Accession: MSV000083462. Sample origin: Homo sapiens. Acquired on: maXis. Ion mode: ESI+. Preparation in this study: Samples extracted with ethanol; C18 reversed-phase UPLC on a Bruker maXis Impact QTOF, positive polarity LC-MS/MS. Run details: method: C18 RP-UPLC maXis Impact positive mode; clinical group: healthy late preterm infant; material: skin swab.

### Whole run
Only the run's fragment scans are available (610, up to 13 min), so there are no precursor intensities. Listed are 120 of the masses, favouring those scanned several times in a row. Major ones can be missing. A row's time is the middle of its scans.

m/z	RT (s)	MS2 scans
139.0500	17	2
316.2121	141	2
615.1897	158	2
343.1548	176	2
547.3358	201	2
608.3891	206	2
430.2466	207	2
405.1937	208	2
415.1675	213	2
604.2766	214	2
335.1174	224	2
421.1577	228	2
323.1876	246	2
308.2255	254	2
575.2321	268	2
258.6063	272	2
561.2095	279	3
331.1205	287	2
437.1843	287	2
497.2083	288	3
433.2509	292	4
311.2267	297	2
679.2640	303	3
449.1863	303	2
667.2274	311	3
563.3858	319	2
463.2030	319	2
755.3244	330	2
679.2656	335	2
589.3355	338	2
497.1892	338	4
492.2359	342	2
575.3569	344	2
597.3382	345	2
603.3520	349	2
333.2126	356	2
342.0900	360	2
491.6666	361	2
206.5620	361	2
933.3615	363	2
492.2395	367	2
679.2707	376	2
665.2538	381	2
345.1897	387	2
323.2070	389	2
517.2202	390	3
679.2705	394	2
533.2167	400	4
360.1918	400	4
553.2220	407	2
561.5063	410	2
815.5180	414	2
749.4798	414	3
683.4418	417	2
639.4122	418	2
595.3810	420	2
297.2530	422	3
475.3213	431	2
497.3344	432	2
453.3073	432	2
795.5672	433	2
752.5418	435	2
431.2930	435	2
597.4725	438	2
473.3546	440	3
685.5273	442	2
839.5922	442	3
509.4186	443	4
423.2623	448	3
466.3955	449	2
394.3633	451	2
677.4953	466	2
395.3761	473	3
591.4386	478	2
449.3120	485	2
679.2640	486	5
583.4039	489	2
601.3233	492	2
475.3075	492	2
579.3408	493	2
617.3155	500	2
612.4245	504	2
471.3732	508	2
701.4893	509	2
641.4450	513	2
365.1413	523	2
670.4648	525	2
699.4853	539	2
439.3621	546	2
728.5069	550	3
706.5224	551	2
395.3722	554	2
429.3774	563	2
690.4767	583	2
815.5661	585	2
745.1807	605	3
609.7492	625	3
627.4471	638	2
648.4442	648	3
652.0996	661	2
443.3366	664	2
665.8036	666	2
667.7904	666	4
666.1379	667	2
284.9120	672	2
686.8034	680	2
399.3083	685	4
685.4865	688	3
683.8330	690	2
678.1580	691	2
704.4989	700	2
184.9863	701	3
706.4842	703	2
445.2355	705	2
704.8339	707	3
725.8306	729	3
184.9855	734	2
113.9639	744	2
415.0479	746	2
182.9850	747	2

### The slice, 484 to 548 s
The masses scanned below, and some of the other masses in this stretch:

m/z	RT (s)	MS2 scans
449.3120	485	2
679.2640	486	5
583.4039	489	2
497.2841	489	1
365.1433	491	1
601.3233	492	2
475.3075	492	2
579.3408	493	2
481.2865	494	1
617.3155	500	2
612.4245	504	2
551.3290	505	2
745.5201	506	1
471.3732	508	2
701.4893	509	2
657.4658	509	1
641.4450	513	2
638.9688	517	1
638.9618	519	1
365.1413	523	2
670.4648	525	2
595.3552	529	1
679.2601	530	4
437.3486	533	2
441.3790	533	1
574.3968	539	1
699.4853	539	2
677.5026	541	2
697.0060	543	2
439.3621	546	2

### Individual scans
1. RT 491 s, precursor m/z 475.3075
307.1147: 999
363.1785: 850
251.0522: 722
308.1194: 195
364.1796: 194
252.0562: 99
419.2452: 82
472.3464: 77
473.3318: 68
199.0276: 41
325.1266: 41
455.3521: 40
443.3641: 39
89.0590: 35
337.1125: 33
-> Formula candidates: C28H43O6+ 0.23.

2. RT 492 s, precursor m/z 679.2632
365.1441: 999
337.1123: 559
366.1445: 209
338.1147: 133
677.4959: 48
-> Formula candidates: C33H43O15+ 0.26.

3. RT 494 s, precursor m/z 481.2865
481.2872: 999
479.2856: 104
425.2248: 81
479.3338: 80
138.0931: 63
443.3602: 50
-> Best ion formula, uncertain: C32H37N2O2+. This scan alone may not settle the call.

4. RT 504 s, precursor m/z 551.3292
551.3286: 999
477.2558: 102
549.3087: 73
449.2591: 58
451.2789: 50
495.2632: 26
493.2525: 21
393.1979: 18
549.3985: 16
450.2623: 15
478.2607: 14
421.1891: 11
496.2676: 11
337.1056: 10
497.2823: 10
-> Best ion formula, uncertain: C33H44FN2O4+. This scan alone may not settle the call. Confidence 0.73.
Fragment ions:
393.1979 C24H26FN2O2+
421.1891 C25H26FN2O3+
477.2558 C29H34FN2O3+ loss of C4H10O
493.2525 C29H34FN2O4+ loss of C4H10
495.2632 C29H36FN2O4+ loss of C4H8
497.2823 C29H38FN2O4+ loss of C4H6
551.3286 precursor
Possible structures for C33H43FN2O4 [M+H]+ (probability):
Cc1nc2c(cc(C3CCC(C)(C)CC3)n2C)c(-c2cc(F)c3c(c2C)CCCO3)c1C(OC(C)(C)C)C(=O)O, p=27%
not listed, p=73%

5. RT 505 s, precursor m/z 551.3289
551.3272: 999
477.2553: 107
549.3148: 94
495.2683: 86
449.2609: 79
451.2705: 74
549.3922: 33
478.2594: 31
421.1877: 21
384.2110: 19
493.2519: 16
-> Ion C33H44FN2O4+, likely [M+H]+ of C33H43FN2O4; structure open. This scan alone may not settle the call. Confidence 0.71.
Fragment ions:
477.2553 C29H34FN2O3+ loss of C4H10O
493.2519 C29H34FN2O4+ loss of C4H10
495.2683 C29H36FN2O4+ loss of C4H8
551.3272 precursor
Possible structures for C33H43FN2O4 [M+H]+ (probability):
Cc1nc2c(cc(C3CCC(C)(C)CC3)n2C)c(-c2cc(F)c3c(c2C)CCCO3)c1C(OC(C)(C)C)C(=O)O, p=27%
not listed, p=73%

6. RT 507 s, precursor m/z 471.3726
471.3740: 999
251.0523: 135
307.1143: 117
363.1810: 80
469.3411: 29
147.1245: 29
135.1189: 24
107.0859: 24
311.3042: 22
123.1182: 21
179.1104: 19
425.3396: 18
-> Low-mass fragments fit 147.1245 C5H15N4O+, 135.1189 C10H15+, 123.1182 C9H15+.

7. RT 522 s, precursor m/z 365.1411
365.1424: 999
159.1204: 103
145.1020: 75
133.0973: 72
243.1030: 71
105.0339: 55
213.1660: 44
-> Best ion formula, uncertain: C22H21O5+.

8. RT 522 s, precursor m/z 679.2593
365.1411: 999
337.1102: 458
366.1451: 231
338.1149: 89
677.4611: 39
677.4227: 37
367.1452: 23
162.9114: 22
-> Formula candidates: C33H43O15+ 0.35.

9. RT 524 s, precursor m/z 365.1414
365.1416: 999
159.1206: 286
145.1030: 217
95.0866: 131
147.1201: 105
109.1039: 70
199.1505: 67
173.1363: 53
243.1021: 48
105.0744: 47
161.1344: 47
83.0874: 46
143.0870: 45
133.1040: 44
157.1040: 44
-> Formula candidates: C19H25O5S+ 0.45. Low-mass fragments fit 95.0866 C7H11+, 83.0874 C6H11+.

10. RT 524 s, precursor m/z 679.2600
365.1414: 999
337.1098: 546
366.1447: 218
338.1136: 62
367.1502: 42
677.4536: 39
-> Formula candidates: C33H43O15+ 0.41.

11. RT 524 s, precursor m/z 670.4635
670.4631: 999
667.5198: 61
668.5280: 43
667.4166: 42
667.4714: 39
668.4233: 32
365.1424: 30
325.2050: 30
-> Best ion formula, uncertain: C38H65NNaO7+. This ion alone may not settle the call.

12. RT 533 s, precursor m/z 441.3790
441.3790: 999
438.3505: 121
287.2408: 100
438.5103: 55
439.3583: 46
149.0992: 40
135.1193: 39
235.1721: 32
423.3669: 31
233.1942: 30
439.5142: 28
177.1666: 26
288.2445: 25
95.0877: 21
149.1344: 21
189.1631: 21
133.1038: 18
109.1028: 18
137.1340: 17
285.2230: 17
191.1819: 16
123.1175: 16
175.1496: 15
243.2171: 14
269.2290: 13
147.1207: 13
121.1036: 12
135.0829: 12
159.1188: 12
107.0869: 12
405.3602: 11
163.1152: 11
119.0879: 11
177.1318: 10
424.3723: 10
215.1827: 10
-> Losses from the precursor: H2O to 423.3669. Low-mass fragments fit 149.1344 C11H17+, 137.1340 C10H17+, 109.1028 C8H13+, 107.0869 C8H11+.

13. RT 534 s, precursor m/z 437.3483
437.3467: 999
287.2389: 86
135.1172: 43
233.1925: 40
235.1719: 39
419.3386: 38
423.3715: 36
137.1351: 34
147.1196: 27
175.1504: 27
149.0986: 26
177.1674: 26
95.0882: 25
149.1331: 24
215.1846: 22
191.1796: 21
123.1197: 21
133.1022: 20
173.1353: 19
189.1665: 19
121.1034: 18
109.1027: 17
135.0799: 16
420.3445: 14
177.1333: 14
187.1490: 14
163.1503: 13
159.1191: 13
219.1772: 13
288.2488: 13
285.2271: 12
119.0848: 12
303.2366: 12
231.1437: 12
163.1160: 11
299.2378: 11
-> Losses from the precursor: H2O to 419.3386. Low-mass fragments fit 163.1503 C12H19+, 109.1027 C8H13+.

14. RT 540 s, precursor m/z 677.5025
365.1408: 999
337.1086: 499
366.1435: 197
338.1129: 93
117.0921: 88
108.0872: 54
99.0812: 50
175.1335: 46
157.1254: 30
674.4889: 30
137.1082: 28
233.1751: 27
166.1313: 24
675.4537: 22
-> Best ion formula, uncertain: C37H70N2NaO7+. This scan alone may not settle the call.

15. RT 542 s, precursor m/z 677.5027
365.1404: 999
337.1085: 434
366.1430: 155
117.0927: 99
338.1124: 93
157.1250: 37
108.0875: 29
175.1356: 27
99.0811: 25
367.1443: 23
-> Best ion formula, uncertain: C37H70N2NaO7+. This scan alone may not settle the call.

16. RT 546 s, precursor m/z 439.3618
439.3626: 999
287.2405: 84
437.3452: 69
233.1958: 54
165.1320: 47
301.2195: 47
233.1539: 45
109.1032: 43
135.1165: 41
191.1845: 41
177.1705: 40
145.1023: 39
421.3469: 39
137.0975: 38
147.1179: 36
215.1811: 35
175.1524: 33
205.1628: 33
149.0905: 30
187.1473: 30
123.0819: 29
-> Ion C30H47O2+, likely [M+H]+ of C30H46O2; structure open. Confidence 0.88. Class: Prenol lipids. This scan alone may not settle the call.
Fragment ions:
109.1032 C8H13+
123.0819 C8H11O+
135.1165 C10H15+
137.0975 C9H13O+
145.1023 C11H13+
147.1179 C11H15+
187.1473 C14H19+
215.1811 C16H23+
233.1539 C15H21O2+
287.2405 C20H31O+
301.2195 C20H29O2+
421.3469 C30H45O+ loss of H2O
439.3626 precursor
Possible structures for C30H46O2 [M+H]+ (probability):
Olean-12-ene-3,11-dione, CC1(C)CCC2(C)CCC3(C)C(=CC(=O)C4C5(C)CCC(=O)C(C)(C)C5CCC43C)C2C1, p=24%
CC1CCC2(C)CCC3(C)C(=CC(=O)C4C5(C)CCC(=O)C(C)(C)C5CCC43C)C2C1C, p=13%
CC1(CO)CCC2(C)CCC3(C)C(=CC(=O)C4C5(C)CC=CC(C)(C)C5CCC43C)C2C1, p=10%
not listed, p=53%

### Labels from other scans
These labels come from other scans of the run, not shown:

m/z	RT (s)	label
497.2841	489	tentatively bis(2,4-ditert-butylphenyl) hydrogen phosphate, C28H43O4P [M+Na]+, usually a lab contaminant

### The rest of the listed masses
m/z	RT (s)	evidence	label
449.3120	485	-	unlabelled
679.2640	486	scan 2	unlabelled
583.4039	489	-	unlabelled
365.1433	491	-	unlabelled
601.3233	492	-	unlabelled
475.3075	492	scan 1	unlabelled
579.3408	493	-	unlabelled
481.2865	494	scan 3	tentatively C32H37N2O2+
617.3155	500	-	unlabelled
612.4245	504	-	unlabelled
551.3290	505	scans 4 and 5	probably C33H43FN2O4 [M+H]+
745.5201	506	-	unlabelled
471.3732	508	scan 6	unlabelled
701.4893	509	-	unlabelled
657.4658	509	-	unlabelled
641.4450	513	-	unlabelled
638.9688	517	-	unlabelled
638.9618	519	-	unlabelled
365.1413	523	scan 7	tentatively C22H21O5+
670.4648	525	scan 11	tentatively C38H65NNaO7+
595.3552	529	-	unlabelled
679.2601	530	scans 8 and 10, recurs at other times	unlabelled (perhaps background, or a peak's tail)
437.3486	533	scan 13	unlabelled
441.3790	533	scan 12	unlabelled
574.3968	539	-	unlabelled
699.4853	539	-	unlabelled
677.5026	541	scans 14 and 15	tentatively C37H70N2NaO7+
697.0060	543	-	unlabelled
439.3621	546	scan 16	probably C30H46O2 [M+H]+